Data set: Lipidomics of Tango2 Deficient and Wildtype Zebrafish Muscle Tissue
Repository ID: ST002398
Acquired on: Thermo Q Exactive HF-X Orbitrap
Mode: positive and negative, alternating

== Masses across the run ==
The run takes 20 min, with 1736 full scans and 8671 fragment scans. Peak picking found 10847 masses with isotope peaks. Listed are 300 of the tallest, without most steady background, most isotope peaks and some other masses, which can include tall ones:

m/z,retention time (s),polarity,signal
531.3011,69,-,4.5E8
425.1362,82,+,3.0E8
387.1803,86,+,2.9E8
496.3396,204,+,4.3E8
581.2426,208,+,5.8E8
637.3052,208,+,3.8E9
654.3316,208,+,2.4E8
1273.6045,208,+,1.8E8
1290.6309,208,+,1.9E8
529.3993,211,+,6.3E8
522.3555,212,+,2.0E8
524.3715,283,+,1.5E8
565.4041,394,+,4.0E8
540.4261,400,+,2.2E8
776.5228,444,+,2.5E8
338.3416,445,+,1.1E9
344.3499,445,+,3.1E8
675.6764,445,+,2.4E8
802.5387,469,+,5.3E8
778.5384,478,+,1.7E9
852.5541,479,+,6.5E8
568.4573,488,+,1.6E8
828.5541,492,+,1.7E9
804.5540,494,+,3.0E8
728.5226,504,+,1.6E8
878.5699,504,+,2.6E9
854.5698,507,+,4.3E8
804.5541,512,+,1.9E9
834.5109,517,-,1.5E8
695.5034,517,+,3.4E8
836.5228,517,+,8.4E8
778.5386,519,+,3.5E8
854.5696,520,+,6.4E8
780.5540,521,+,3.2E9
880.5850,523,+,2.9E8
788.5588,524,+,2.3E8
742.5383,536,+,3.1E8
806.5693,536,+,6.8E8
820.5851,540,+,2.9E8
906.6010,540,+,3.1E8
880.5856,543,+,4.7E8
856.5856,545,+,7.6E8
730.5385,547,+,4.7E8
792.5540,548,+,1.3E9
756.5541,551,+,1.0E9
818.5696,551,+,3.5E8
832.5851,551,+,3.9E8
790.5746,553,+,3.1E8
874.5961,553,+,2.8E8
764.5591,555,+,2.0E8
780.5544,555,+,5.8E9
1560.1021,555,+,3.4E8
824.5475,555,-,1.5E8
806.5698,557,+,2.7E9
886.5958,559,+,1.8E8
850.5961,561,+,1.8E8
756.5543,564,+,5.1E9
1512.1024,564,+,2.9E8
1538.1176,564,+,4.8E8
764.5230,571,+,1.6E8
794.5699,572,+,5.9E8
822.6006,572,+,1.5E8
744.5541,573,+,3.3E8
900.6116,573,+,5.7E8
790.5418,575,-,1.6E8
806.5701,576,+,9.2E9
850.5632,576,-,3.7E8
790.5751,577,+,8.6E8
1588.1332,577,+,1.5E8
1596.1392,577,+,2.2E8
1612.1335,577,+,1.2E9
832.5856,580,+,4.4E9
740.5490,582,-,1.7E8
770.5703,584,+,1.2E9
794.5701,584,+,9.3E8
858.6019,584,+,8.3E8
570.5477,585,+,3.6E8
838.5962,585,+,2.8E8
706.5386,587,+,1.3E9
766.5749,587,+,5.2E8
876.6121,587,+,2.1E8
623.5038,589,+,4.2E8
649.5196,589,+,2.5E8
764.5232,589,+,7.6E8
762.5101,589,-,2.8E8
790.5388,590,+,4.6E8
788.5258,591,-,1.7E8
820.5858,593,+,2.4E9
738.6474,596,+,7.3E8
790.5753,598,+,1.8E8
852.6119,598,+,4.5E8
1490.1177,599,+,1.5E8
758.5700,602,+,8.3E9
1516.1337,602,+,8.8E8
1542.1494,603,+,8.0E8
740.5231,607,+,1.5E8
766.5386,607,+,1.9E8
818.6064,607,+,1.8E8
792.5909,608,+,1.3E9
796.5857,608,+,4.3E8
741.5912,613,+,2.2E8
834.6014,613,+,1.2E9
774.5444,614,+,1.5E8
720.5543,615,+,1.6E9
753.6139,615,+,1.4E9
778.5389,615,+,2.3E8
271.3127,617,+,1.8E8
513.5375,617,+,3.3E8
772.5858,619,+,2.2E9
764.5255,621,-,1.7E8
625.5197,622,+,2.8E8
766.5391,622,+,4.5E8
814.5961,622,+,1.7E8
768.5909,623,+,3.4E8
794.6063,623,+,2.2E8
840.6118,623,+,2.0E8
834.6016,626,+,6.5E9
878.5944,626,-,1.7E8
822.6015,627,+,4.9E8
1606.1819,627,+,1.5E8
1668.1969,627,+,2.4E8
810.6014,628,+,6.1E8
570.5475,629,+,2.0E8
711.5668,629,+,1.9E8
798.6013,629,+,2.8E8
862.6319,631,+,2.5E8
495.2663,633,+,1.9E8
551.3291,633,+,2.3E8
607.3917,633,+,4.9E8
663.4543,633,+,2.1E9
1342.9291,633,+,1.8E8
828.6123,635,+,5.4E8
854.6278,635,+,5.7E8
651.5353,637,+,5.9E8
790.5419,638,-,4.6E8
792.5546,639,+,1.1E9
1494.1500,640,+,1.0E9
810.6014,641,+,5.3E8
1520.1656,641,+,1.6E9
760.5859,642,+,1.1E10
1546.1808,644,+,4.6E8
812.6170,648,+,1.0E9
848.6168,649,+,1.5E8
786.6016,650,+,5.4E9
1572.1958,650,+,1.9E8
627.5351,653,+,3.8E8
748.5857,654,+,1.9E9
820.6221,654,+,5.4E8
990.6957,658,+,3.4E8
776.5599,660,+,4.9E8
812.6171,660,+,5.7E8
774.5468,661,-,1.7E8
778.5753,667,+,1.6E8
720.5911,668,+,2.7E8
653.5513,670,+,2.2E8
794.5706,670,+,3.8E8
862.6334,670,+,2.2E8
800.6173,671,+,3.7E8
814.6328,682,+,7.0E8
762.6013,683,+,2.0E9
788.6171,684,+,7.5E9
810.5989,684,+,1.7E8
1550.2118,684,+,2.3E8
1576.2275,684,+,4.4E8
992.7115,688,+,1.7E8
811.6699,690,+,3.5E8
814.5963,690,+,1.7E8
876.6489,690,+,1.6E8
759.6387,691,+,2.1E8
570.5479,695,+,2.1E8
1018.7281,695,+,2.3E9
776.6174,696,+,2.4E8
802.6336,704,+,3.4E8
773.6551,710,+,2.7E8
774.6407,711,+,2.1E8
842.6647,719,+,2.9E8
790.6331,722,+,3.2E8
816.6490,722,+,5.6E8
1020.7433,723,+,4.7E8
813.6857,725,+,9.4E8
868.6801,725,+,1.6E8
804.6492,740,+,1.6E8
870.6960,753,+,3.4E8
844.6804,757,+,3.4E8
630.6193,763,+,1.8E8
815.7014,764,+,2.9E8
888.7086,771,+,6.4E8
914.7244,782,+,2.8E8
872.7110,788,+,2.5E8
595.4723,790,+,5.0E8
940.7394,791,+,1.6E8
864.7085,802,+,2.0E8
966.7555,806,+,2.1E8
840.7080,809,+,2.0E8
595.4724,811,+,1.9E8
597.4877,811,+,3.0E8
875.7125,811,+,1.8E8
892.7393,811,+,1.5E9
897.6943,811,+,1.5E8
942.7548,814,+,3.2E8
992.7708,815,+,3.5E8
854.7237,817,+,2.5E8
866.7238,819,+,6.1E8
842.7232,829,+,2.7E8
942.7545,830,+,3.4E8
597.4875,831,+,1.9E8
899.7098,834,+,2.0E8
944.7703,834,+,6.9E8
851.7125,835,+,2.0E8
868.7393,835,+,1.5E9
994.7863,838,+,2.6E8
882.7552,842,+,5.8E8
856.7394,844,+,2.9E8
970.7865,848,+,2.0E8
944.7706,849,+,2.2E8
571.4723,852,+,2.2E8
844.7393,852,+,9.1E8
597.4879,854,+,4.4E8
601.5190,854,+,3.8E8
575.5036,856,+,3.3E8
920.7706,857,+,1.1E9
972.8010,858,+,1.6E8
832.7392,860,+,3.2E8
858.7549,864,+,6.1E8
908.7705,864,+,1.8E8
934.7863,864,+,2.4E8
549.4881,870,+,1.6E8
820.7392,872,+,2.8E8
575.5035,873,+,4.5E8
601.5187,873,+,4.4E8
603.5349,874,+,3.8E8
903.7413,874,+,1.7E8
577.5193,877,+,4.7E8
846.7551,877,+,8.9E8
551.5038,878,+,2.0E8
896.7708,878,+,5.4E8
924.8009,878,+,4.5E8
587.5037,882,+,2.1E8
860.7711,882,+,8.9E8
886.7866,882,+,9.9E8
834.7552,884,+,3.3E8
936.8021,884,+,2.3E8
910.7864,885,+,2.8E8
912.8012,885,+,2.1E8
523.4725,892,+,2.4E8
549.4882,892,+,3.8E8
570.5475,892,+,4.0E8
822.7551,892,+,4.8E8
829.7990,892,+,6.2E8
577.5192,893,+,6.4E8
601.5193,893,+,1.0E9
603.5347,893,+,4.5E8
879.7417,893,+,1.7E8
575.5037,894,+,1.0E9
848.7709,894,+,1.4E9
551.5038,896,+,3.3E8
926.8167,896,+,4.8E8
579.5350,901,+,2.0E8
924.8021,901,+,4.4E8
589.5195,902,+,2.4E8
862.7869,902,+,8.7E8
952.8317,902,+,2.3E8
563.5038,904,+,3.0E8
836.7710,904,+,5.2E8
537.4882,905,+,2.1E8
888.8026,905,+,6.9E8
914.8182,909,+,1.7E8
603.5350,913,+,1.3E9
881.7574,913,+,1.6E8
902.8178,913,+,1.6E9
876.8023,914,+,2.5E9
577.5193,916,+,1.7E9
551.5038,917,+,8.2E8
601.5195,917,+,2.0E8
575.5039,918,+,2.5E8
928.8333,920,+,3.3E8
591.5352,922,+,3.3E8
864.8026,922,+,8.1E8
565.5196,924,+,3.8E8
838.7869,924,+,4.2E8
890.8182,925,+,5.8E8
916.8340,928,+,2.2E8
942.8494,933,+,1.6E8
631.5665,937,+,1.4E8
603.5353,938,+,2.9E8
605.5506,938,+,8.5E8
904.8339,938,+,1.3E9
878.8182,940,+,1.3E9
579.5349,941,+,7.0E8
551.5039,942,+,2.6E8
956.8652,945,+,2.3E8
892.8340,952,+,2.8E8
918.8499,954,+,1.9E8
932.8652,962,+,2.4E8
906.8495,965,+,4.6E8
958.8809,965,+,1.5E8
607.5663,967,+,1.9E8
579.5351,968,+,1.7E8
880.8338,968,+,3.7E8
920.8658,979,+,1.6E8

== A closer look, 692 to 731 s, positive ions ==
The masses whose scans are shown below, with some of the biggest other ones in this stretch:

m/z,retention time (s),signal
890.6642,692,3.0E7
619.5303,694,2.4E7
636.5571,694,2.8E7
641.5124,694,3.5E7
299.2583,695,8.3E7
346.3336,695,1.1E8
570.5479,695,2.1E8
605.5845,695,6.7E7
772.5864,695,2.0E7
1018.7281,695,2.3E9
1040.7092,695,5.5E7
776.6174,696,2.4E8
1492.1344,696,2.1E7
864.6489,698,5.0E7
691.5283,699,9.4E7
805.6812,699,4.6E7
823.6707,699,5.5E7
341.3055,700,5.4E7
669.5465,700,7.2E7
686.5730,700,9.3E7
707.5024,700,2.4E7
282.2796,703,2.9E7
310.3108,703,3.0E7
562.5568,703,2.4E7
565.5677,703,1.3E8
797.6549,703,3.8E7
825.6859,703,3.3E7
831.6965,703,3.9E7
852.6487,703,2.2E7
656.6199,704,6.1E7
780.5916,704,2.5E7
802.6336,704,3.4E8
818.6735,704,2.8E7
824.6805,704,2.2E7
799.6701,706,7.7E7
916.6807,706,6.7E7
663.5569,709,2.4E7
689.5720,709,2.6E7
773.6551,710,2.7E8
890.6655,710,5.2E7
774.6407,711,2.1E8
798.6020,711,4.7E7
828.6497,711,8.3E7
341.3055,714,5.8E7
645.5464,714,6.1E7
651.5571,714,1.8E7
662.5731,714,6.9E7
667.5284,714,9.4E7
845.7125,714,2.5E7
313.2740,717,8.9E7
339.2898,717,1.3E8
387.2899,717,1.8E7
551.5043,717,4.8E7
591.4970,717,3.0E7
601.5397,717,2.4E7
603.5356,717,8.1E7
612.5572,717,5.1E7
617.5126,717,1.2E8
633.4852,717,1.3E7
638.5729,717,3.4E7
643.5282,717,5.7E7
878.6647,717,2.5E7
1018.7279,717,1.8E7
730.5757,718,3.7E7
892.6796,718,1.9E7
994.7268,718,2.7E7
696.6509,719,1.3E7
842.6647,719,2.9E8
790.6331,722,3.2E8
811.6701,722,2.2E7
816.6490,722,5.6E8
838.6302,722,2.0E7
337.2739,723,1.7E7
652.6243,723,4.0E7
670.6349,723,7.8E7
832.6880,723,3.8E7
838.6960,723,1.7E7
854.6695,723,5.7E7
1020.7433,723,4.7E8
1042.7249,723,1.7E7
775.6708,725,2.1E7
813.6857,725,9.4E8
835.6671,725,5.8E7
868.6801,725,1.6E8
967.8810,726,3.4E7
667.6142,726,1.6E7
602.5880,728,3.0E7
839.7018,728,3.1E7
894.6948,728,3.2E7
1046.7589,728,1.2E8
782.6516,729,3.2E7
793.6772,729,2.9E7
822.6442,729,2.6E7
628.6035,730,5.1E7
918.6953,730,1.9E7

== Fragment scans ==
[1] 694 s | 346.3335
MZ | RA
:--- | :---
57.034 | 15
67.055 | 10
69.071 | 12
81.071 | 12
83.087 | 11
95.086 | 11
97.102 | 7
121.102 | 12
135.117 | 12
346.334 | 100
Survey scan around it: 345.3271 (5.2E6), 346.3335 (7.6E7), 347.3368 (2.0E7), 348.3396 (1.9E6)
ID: Low-mass fragments fit 135.117 C10H15+, 121.102 C9H13+, 97.102 C7H13+, 95.086 C7H11+, 81.071 C6H9+, 69.071 C5H9+, 67.055 C5H7+, 57.034 C3H5O+.

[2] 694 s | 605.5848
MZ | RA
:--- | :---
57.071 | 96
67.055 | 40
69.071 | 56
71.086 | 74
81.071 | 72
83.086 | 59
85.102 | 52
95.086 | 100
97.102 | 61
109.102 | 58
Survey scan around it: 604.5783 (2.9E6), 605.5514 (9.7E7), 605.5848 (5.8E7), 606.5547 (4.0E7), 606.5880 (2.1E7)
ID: Low-mass fragments fit 109.102 C8H13+, 97.102 C7H13+, 95.086 C7H11+, 85.102 C6H13+, 83.086 C6H11+, 81.071 C6H9+, 71.086 C5H11+, 69.071 C5H9+, 67.055 C5H7+, 57.071 C4H9+. Formula candidates: C40H77O3+, score 0.49. The spectrum may be mixed.

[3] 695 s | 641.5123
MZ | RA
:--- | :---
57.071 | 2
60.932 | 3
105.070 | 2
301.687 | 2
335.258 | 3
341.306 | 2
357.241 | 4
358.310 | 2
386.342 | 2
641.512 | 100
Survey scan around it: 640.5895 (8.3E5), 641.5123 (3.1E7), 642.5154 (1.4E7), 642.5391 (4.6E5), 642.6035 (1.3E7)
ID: Best ion formula, uncertain: C39H70NaO5+. This scan alone may not settle the call. Estimated probability 0.72.
Peak assignments:
- 641.512: C39H70NaO5+ precursor
- 357.241: C21H34NaO3+
- 341.306: C21H41O3+
- 105.070: C8H9+
- 57.071: C4H9+

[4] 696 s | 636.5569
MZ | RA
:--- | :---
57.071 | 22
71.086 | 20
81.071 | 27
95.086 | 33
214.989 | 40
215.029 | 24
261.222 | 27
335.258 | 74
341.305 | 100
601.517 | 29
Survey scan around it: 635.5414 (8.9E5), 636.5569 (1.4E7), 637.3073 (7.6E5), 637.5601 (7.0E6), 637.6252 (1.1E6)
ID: Elutes with scan 3, and the two masses fit one molecule, C39H70O5, as [M+Na]+ there and [M+NH4]+ here. DG 18:0_18:3, C39H70O5, [M+NH4]+; diacylglycerol by its class-specific fragments. Chain lengths come from the fragments; sn-positions and double-bond positions are open.
Peak assignments:
- 341.305: C21H41O3+
- 335.258: C21H35O3+
- 261.222: C18H29O+
- 95.086: C7H11+
- 81.071: C6H9+
- 71.086: C5H11+
- 57.071: C4H9+

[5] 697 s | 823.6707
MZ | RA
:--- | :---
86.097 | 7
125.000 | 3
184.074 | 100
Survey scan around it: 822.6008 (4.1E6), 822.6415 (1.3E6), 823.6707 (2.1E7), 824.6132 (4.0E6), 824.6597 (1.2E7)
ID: C48H92N2O6P+; most likely C48H91N2O6P as [M+H]+. No structure assigned. Estimated probability 0.84. Likely class: Sphingolipids.
Peak assignments:
- 184.074: C5H15NO4P+
- 86.097: C5H12N+

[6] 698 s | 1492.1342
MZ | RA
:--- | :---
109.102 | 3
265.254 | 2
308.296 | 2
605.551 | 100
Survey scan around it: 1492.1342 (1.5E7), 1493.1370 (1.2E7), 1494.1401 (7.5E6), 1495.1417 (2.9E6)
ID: Composition C82H161N2O16P2+; not identified further. This ion alone may not settle the call. Much of the strong signal is not assigned to this ion.

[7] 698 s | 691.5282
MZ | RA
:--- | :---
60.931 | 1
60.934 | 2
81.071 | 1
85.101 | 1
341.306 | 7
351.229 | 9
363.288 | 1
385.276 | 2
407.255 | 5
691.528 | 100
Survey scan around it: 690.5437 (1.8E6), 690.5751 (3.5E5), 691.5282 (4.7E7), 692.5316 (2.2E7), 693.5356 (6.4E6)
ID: Best ion formula, uncertain: C43H72NaO5+.

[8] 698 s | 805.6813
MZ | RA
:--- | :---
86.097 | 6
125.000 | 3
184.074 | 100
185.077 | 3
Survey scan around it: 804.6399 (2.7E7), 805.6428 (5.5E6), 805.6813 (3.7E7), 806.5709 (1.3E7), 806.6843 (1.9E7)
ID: Best ion formula, uncertain: C45H94N2O7P+. Estimated probability 0.74.
Peak assignments:
- 184.074: C5H15NO4P+
- 86.097: C5H12N+

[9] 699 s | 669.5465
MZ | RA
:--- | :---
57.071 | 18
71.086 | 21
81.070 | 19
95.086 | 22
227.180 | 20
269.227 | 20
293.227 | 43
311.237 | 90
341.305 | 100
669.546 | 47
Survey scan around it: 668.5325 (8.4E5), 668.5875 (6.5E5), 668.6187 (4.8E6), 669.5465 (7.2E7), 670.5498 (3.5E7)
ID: Appears at about the same time as scan 7, and the two masses fit one molecule, C43H72O5, as [M+Na]+ there and [M+H]+ here. Level 3: C43H72O5 | [M+H]+ | DG 18:0_22:6 or isomer. Double-bond positions are not determined.
Peak assignments:
- 669.546: C43H73O5+ precursor
- 341.305: C21H41O3+
- 311.237: C22H31O+
- 293.227: C22H29+
- 269.227: C20H29+
- 227.180: C17H23+
- 95.086: C7H11+

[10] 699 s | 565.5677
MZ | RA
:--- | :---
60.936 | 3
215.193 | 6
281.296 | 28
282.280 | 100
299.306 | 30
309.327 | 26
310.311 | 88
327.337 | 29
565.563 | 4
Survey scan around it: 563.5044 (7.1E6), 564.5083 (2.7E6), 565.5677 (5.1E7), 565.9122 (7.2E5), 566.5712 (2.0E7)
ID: [M+H]+ of C36H72N2O2; probably N-[2-(hexadecanoylamino)ethyl]octadecanamide, CCCCCCCCCCCCCCCCCC(=O)NCCNC(=O)CCCCCCCCCCCCCCC or a near isomer. Estimated probability 0.73. Likely class: Fatty Acyls.
Peak assignments:
- 565.563: C36H73N2O2+ precursor
- 327.337: C20H43N2O+
- 310.311: C20H40NO+
- 309.327: C20H41N2+
- 299.306: C18H39N2O+
- 282.280: C18H36NO+
- 281.296: C18H37N2+

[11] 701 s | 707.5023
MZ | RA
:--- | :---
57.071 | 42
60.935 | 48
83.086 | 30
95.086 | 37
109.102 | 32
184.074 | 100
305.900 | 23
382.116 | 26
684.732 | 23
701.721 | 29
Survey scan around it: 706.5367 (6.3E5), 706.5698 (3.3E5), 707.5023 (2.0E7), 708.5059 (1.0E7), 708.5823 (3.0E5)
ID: Elutes with scan 9, and together they fit one molecule, C43H72O5, as [M+H]+ there and [M+K]+ here. Going by this scan only: Low-mass fragments fit 95.086 C7H11+, 83.086 C6H11+, 57.071 C4H9+.

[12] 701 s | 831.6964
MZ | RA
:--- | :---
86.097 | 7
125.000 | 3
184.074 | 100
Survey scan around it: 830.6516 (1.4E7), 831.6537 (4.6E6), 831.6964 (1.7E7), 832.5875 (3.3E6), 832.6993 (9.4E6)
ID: Best ion formula, uncertain: C47H96N2O7P+. This ion alone may not settle the call. Estimated probability 0.79.
Peak assignments:
- 184.074: C5H15NO4P+
- 86.097: C5H12N+

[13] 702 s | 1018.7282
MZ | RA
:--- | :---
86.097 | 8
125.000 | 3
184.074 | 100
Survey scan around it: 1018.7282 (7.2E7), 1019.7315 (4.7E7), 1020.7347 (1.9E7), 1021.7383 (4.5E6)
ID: A weak lead: PC 54:12, C62H100NO8P, [M+H]+. Estimated probability 0.56.
Peak assignments:
- 184.074: C5H15NO4P+
- 86.097: C5H12N+

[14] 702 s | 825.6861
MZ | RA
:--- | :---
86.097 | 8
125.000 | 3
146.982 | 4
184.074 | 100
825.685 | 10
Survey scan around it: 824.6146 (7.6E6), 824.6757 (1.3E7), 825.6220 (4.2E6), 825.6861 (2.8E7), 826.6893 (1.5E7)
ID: A weak lead: SM 43:3;O2, C48H93N2O6P, [M+H]+. Estimated probability 0.66.
Peak assignments:
- 825.685: C48H94N2O6P+ precursor
- 184.074: C5H15NO4P+
- 86.097: C5H12N+

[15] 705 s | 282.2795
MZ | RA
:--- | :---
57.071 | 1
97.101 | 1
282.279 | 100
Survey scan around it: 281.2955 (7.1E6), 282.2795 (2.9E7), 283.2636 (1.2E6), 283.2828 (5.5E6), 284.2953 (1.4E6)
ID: Composition C18H36NO+; not identified further. This scan alone may not settle the call. Estimated probability 0.98.
Peak assignments:
- 282.279: C18H36NO+ precursor
- 97.101: C7H13+
- 57.071: C4H9+

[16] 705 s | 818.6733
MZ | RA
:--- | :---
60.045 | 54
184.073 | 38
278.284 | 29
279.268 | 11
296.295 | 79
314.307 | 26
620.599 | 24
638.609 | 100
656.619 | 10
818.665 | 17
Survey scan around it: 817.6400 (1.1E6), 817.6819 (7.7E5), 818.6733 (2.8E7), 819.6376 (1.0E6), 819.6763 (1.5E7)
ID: Neutral losses: C6H12O6 to 638.609. Low-mass fragments fit 60.045 C2H6NO+. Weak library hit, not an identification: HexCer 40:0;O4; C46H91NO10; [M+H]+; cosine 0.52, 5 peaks.

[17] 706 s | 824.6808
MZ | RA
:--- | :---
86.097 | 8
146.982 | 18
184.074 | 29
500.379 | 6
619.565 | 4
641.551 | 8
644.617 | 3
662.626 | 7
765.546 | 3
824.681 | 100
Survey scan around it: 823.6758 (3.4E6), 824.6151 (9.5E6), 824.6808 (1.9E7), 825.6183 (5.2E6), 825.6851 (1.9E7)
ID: Neutral losses: C6H12O6 to 644.617. Low-mass fragments fit 86.097 C5H12N+.

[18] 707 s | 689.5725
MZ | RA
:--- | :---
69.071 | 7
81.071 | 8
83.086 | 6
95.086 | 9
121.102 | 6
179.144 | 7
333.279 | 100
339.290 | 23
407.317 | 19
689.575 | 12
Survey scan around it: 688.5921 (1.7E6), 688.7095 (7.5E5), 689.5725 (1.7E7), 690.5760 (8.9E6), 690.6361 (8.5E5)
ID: Best ion formula, uncertain: C43H77O6+.
Peak assignments:
- 689.575: C43H77O6+ precursor
- 407.317: C25H43O4+
- 339.290: C21H39O3+
- 333.279: C22H37O2+
- 179.144: C12H19O+
- 121.102: C9H13+
- 95.086: C7H11+
- 83.086: C6H11+
- 81.071: C6H9+
- 69.071: C5H9+

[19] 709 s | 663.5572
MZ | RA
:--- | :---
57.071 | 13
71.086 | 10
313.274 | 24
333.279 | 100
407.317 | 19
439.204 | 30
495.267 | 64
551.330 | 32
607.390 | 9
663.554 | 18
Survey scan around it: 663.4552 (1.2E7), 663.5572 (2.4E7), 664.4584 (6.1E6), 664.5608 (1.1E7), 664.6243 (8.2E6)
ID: Best ion formula, uncertain: C41H75O6+.
Peak assignments:
- 663.554: C41H75O6+ precursor
- 407.317: C25H43O4+
- 333.279: C22H37O2+
- 313.274: C19H37O3+
- 71.086: C5H11+
- 57.071: C4H9+

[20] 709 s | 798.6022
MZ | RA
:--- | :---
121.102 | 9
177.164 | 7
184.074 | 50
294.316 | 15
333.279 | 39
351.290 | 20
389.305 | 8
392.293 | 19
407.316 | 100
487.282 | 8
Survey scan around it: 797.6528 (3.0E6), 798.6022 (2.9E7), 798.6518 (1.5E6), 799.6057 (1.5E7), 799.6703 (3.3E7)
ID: Best ion formula, uncertain: C45H85NO8P+. Estimated probability 0.87. Likely class: Glycerophospholipids.
Peak assignments:
- 487.282: C25H44O7P+
- 407.316: C25H43O4+
- 392.293: C20H43NO4P+
- 389.305: C25H41O3+
- 351.290: C22H39O3+
- 333.279: C22H37O2+
- 294.316: C20H40N+
- 184.074: C5H15NO4P+
- 177.164: C13H21+
- 121.102: C9H13+

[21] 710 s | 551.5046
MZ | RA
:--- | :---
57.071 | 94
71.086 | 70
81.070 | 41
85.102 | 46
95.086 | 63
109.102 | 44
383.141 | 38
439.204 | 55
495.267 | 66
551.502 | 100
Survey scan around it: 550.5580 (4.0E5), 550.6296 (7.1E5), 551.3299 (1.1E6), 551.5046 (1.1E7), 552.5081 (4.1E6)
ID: Low-mass fragments fit 109.102 C8H13+, 95.086 C7H11+, 85.102 C6H13+, 81.070 C6H9+, 71.086 C5H11+, 57.071 C4H9+.

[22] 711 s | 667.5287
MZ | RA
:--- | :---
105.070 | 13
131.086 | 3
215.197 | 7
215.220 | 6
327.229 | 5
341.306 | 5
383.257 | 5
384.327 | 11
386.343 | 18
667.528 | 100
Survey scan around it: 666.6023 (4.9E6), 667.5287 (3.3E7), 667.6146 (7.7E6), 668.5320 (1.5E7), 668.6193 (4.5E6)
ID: Composition C41H72NaO5+; not identified further. This ion alone may not settle the call.

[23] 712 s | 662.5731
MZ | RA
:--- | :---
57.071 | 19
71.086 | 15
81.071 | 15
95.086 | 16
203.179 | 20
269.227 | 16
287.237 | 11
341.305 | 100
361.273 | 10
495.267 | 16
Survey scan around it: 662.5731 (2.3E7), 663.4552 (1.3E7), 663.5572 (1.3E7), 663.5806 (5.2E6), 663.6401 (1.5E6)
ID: Appears at about the same time as scan 22, and together they fit one molecule, C41H72O5, as [M+Na]+ there and [M+NH4]+ here. [M+NH4]+ of C41H72O5. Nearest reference: DG 18:0_20:4; the fit is partial.
Peak assignments:
- 341.305: C21H41O3+
- 269.227: C20H29+
- 203.179: C15H23+
- 95.086: C7H11+

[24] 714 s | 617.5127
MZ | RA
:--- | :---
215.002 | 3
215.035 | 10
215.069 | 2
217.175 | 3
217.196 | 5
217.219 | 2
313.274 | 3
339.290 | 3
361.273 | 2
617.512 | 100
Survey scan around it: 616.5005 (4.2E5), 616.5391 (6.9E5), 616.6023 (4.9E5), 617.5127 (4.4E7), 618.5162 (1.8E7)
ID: Composition C37H70NaO5+; not identified further. This ion alone may not settle the call.

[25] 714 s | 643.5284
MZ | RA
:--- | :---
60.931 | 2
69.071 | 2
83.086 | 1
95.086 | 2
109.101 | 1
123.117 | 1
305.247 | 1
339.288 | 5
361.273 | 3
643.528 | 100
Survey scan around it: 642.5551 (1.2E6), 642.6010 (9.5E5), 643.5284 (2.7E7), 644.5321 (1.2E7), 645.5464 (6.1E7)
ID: Best ion formula, uncertain: C39H72NaO5+.
Peak assignments:
- 643.528: C39H72NaO5+ precursor
- 361.273: C21H38NaO3+
- 339.288: C19H40NaO3+
- 305.247: C18H34NaO2+
- 123.117: C9H15+
- 109.101: C8H13+
- 95.086: C7H11+
- 83.086: C6H11+
- 69.071: C5H9+

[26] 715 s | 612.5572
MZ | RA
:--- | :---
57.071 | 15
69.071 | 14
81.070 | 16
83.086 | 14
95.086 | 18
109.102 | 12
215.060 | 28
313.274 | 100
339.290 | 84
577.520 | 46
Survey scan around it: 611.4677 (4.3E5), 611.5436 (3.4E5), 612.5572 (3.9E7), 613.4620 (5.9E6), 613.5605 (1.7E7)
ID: Comes out with scan 24, and together they fit one molecule, C37H70O5, as [M+Na]+ there and [M+NH4]+ here. [M+NH4]+ of DG 16:0_18:1, C37H70O5 (rule-based lipid annotation).
Peak assignments:
- 577.520: C37H69O4+ loss of H2O + NH3
- 339.290: C21H39O3+
- 313.274: C19H37O3+
- 109.102: C8H13+
- 95.086: C7H11+
- 83.086: C6H11+
- 81.070: C6H9+
- 69.071: C5H9+
- 57.071: C4H9+

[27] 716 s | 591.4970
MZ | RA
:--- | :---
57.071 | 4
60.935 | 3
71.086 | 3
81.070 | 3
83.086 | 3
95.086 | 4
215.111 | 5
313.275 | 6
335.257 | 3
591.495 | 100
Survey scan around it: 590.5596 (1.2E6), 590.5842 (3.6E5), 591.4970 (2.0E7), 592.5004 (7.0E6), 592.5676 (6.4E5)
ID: C35H68NaO5+; most likely C35H68O5 as [M+Na]+. No structure assigned. Estimated probability 0.94. Likely class: Glycerolipids.
Peak assignments:
- 591.495: C35H68NaO5+ precursor
- 335.257: C19H36NaO3+
- 313.275: C19H37O3+
- 95.086: C7H11+
- 83.086: C6H11+
- 81.070: C6H9+
- 71.086: C5H11+
- 57.071: C4H9+

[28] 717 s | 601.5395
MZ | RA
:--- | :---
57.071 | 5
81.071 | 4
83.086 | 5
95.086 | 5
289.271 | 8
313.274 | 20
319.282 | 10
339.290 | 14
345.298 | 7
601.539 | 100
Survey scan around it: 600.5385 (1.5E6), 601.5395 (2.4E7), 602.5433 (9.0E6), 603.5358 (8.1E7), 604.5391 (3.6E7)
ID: Low-mass fragments fit 95.086 C7H11+, 83.086 C6H11+, 81.071 C6H9+, 57.071 C4H9+.

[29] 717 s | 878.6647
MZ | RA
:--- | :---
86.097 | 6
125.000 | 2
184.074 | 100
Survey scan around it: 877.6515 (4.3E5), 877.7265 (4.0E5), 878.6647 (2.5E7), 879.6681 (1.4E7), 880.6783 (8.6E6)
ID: Best ion formula, uncertain: C51H93NO8P+.
Peak assignments:
- 184.074: C5H15NO4P+
- 86.097: C5H12N+

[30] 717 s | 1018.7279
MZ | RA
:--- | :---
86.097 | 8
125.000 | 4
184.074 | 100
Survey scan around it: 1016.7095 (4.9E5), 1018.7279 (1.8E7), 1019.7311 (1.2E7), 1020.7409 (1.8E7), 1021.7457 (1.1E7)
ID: A weak lead: PC 54:12, C62H100NO8P, [M+H]+. Estimated probability 0.56.
Peak assignments:
- 184.074: C5H15NO4P+
- 86.097: C5H12N+

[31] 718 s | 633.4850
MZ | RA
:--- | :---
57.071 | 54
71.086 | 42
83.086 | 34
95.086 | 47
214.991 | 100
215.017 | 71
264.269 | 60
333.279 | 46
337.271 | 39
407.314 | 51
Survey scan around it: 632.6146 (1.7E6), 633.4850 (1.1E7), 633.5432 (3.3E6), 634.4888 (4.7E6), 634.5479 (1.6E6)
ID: Comes out with scan 26, and the two masses fit one molecule, C37H70O5, as [M+NH4]+ there and [M+K]+ here. That would make the ion C37H70KO5+.
Peak assignments:
- 333.279: C22H37O2+
- 95.086: C7H11+
- 83.086: C6H11+
- 71.086: C5H11+
- 57.071: C4H9+

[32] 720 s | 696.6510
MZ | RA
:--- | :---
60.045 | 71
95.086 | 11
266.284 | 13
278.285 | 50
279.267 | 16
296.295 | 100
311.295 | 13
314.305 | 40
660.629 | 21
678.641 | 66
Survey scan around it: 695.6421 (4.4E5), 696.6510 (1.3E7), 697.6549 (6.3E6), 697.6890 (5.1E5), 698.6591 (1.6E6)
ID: C43H86NO5+; most likely C43H85NO5 as [M+H]+. No structure assigned. Estimated probability 1.00. Likely class: Sphingolipids.
Peak assignments:
- 678.641: C43H84NO4+ loss of H2O
- 660.629: C43H82NO3+ loss of 2 H2O
- 311.295: C20H39O2+
- 296.295: C19H38NO+
- 278.285: C19H36N+
- 266.284: C18H36N+
- 95.086: C7H11+
- 60.045: C2H6NO+

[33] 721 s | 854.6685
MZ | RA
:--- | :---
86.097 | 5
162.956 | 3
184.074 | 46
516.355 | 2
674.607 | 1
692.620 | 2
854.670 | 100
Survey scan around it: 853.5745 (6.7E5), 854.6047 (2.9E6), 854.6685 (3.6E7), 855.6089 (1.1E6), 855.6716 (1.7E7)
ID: Best ion formula, uncertain: C49H93NO8P+. This scan alone may not settle the call. Estimated probability 0.81.
Peak assignments:
- 854.670: C49H93NO8P+ precursor
- 184.074: C5H15NO4P+
- 86.097: C5H12N+

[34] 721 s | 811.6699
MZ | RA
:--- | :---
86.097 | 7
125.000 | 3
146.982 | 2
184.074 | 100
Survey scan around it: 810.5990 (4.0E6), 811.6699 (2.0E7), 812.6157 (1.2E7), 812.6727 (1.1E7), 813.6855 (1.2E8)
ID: Probably SM 42:3;O2, C47H91N2O6P, as [M+H]+. Estimated probability 0.77.
Peak assignments:
- 184.074: C5H15NO4P+
- 86.097: C5H12N+

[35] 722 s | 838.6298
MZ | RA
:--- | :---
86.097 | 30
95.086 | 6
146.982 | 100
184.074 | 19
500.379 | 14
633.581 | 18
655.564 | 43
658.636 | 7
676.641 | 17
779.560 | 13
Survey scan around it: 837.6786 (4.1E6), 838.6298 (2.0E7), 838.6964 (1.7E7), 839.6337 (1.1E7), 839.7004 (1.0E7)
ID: Probably PC 38:1, C46H90NO8P, as [M+Na]+. This ion alone may not settle the call. Estimated probability 0.89.
Peak assignments:
- 779.560: C43H81NaO8P+ loss of C3H9N
- 658.636: C40H84NO5+
- 655.564: C41H76NaO4+
- 633.581: C39H78NaO4+
- 146.982: C2H5NaO4P+
- 95.086: C7H11+
- 86.097: C5H12N+

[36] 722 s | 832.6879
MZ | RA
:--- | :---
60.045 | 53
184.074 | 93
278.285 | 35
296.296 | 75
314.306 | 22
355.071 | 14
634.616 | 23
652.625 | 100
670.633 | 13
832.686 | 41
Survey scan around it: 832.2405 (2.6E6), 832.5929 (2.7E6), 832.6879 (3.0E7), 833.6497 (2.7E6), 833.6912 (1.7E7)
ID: Neutral losses: C6H12O6 to 652.625. Low-mass fragments fit 60.045 C2H6NO+.

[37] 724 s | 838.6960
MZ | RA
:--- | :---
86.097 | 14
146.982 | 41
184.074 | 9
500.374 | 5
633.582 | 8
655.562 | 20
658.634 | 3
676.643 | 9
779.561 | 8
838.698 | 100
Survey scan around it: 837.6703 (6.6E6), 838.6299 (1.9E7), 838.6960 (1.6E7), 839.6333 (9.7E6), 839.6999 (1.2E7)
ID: Low-mass fragments fit 86.097 C5H12N+. The spectrum may be mixed.

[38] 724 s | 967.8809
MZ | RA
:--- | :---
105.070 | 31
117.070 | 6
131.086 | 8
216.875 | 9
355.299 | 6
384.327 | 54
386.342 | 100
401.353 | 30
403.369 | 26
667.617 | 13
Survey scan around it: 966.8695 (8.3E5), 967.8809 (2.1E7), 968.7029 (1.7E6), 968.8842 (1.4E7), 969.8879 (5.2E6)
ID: Low-mass fragments fit 131.086 C10H11+, 117.070 C9H9+, 105.070 C8H9+.

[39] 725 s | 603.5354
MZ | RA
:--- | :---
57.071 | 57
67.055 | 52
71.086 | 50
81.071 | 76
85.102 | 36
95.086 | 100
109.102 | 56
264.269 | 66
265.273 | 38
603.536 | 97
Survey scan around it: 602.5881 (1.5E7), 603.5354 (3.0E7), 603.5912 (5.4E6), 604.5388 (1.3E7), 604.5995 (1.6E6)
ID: C39H71O4+; most likely C39H72O5 as [M+H-H2O]+. No structure assigned. Estimated probability 0.89. Likely class: Glycerolipids.
Peak assignments:
- 603.536: C39H71O4+ precursor
- 109.102: C8H13+
- 95.086: C7H11+
- 85.102: C6H13+
- 81.071: C6H9+
- 71.086: C5H11+
- 67.055: C5H7+
- 57.071: C4H9+

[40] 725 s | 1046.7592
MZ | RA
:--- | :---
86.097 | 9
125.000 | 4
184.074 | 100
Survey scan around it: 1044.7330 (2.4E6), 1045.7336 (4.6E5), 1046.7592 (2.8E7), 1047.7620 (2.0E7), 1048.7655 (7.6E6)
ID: Probably PC 56:12, C64H104NO8P, as [M+H]+. Estimated probability 0.83.
Peak assignments:
- 184.074: C5H15NO4P+
- 125.000: C2H6O4P+
- 86.097: C5H12N+

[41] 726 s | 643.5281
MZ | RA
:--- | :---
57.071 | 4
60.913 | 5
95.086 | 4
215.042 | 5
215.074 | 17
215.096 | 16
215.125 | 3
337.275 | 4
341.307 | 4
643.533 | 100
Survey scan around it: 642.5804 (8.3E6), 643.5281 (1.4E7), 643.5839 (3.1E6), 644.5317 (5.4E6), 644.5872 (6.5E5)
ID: Best ion formula, uncertain: C39H72NaO5+. This scan alone may not settle the call.

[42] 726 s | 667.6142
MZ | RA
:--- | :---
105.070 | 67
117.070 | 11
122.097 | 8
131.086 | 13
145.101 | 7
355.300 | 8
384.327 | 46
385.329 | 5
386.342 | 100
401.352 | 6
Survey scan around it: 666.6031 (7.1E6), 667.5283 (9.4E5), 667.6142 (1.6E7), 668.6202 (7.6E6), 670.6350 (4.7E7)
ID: C44H79N2O2+; most likely C44H78N2O2 as [M+H]+. No structure assigned. Estimated probability 0.73.
Peak assignments:
- 386.342: C26H44NO+
- 384.327: C26H42NO+
- 355.300: C25H39O+
- 145.101: C11H13+
- 131.086: C10H11+
- 122.097: C8H12N+
- 117.070: C9H9+
- 105.070: C8H9+
Ranked candidates for C44H78N2O2 [M+H]+:
- 11% CCCCCCCCC=CCCCCCCCC(=O)NCc1cccc(CNC(=O)CCCCCCCCCCCCCCCCC)c1 (in silico)
- 6% CCCCCCCCC=CCCCCCCCC(=O)NCc1ccc(CNC(=O)CCCCCCCCCCCCCCCCC)cc1 (in silico)
- 83% not listed

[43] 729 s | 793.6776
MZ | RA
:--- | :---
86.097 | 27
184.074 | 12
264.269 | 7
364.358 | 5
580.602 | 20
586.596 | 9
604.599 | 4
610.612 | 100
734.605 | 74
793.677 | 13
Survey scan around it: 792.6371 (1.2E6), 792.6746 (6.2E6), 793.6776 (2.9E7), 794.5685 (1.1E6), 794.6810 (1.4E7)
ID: Neutral losses: C3H9N to 734.605. Low-mass fragments fit 86.097 C5H12N+.

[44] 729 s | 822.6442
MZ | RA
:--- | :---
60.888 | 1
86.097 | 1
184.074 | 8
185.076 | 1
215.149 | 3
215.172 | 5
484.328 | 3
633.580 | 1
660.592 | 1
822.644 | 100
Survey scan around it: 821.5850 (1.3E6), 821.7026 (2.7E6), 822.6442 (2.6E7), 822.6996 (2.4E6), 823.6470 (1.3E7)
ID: Neutral losses: C6H10O5 to 660.592. Low-mass fragments fit 86.097 C5H12N+.

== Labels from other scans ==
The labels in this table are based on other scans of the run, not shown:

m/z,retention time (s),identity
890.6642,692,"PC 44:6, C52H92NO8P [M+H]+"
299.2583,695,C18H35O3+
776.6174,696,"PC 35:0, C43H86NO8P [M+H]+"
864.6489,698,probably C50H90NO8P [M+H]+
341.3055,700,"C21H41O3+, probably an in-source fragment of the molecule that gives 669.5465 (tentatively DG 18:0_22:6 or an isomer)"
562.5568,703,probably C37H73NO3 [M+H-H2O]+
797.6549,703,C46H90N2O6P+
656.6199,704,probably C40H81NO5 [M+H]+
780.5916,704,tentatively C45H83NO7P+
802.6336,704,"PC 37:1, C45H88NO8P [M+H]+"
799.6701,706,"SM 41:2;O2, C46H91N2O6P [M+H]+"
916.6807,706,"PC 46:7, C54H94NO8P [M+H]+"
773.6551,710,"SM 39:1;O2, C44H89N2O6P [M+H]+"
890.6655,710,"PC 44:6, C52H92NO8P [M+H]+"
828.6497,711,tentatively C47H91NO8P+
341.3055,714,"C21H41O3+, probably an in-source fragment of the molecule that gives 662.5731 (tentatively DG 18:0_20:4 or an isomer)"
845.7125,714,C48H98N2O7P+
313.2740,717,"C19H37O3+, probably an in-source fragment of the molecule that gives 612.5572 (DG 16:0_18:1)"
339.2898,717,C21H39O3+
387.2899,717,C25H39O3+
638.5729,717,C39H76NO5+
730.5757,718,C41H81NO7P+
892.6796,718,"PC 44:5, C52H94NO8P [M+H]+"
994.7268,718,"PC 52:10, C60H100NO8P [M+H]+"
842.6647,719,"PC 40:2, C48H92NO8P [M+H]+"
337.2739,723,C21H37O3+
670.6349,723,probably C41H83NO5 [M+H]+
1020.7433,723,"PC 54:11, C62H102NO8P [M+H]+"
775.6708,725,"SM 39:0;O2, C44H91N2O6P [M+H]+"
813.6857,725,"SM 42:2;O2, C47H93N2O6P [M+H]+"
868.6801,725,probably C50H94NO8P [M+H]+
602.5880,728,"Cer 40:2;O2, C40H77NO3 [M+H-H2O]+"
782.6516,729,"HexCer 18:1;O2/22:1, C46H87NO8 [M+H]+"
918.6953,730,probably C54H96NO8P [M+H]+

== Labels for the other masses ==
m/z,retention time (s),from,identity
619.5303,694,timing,probably [M+H]+ of the molecule that gives 636.5571 (DG 18:0_18:3)
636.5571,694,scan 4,"DG 18:0_18:3, C39H70O5 [M+NH4]+"
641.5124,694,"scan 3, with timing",probably [M+Na]+ of the molecule that gives 636.5571 (DG 18:0_18:3)
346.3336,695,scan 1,unknown
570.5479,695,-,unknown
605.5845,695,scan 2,unknown
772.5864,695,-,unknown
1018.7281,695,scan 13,"tentatively PC 54:12, C62H100NO8P [M+H]+"
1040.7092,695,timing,probably [M+Na]+ of the molecule that gives 1018.7281 (tentatively PC 54:12)
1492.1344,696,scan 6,probably C82H161N2O16P2+ (the spectrum may be mixed)
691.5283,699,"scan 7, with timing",probably [M+Na]+ of the molecule that gives 669.5465 (tentatively DG 18:0_22:6 or an isomer)
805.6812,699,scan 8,tentatively C45H94N2O7P+
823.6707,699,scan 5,probably C48H91N2O6P [M+H]+
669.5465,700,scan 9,"tentatively DG 18:0_22:6 or an isomer, C43H72O5 [M+H]+"
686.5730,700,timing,probably [M+NH4]+ of the molecule that gives 669.5465 (tentatively DG 18:0_22:6 or an isomer)
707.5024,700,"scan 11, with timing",probably [M+K]+ of the molecule that gives 669.5465 (tentatively DG 18:0_22:6 or an isomer)
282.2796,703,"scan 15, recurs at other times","probably C18H36NO+ (perhaps background, or a peak's tail)"
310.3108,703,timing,"probably an in-source fragment of the molecule that gives 565.5677 (likely N-[2-(hexadecanoylamino)ethyl]octadecanamide or an isomer), usually a lab contaminant"
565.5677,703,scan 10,"likely N-[2-(hexadecanoylamino)ethyl]octadecanamide or an isomer, C36H72N2O2 [M+H]+, usually a lab contaminant"
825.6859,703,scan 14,"tentatively SM 43:3;O2, C48H93N2O6P [M+H]+"
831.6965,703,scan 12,tentatively C47H96N2O7P+
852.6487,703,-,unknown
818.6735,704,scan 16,unknown
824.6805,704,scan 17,unknown
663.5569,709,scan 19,tentatively C41H75O6+
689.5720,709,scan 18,tentatively C43H77O6+
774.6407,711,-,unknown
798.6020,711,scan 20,tentatively C45H85NO8P+
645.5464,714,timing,probably [M+H]+ of the molecule that gives 662.5731 (tentatively DG 18:0_20:4 or an isomer)
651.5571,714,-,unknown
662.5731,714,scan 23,"tentatively DG 18:0_20:4 or an isomer, C41H72O5 [M+NH4]+"
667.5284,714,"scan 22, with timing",probably [M+Na]+ of the molecule that gives 662.5731 (tentatively DG 18:0_20:4 or an isomer)
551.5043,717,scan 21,unknown
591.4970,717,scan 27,probably C35H68O5 [M+Na]+
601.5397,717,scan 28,unknown
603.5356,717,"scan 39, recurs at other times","probably C39H72O5 [M+H-H2O]+ (perhaps background, or a peak's tail)"
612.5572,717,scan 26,"DG 16:0_18:1, C37H70O5 [M+NH4]+"
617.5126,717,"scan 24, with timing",probably [M+Na]+ of the molecule that gives 612.5572 (DG 16:0_18:1)
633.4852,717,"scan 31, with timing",probably [M+K]+ of the molecule that gives 612.5572 (DG 16:0_18:1)
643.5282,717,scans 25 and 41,tentatively C39H72NaO5+
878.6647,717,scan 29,tentatively C51H93NO8P+
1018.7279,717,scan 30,"tentatively PC 54:12, C62H100NO8P [M+H]+"
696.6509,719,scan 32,probably C43H85NO5 [M+H]+
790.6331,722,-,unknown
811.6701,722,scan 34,"likely SM 42:3;O2, C47H91N2O6P [M+H]+"
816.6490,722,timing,probably [M+H]+ of the molecule that gives 838.6302 (likely PC 38:1)
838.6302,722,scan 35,"likely PC 38:1, C46H90NO8P [M+Na]+"
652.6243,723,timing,probably [M+H-H2O]+ of the molecule that gives 670.6349 (C41H83NO5)
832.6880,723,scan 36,unknown
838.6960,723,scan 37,unknown
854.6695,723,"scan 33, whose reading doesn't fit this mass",unknown
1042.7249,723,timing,probably [M+Na]+ of the molecule that gives 1020.7433 (PC 54:11)
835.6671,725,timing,probably [M+Na]+ of the molecule that gives 813.6857 (SM 42:2;O2)
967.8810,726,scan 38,unknown
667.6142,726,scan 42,probably C44H78N2O2 [M+H]+
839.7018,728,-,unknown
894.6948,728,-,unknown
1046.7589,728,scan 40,"likely PC 56:12, C64H104NO8P [M+H]+"
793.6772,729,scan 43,unknown
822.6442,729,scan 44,unknown
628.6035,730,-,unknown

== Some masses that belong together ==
- At 694 s, 3 masses probably come from one molecule, DG 18:0_18:3 (C39H70O5): 636.5571 [M+NH4]+, 619.5303 [M+H]+ and 641.5124 [M+Na]+.
- At 695 s, 2 masses probably come from one molecule, tentatively PC 54:12 (C62H100NO8P): 1018.7281 [M+H]+ and 1040.7092 [M+Na]+.
- At 700 s, 5 masses probably come from one molecule, tentatively DG 18:0_22:6 or an isomer (C43H72O5): 669.5465 [M+H]+, 691.5283 [M+Na]+, 686.5730 [M+NH4]+, 707.5024 [M+K]+ and 341.3055 fragment.
- At 703 s, 2 masses probably come from one molecule, likely N-[2-(hexadecanoylamino)ethyl]octadecanamide or an isomer (C36H72N2O2), usually a lab contaminant: 565.5677 [M+H]+ and 310.3108 fragment.
- At 714 s, 4 masses probably come from one molecule, tentatively DG 18:0_20:4 or an isomer (C41H72O5): 662.5731 [M+NH4]+, 645.5464 [M+H]+, 667.5284 [M+Na]+ and 341.3055 fragment.
- At 717 s, 4 masses probably come from one molecule, DG 16:0_18:1 (C37H70O5): 612.5572 [M+NH4]+, 617.5126 [M+Na]+, 633.4852 [M+K]+ and 313.2740 fragment.
- At 722 s, 2 masses probably come from one molecule, likely PC 38:1 (C46H90NO8P): 838.6302 [M+Na]+ and 816.6490 [M+H]+.
- At 723 s, 2 masses probably come from one molecule, PC 54:11 (C62H102NO8P): 1020.7433 [M+H]+ and 1042.7249 [M+Na]+.
- At 723 s, 2 masses probably come from one molecule, C41H83NO5: 670.6349 [M+H]+ and 652.6243 [M+H-H2O]+.
- At 725 s, 2 masses probably come from one molecule, SM 42:2;O2 (C47H93N2O6P): 813.6857 [M+H]+ and 835.6671 [M+Na]+.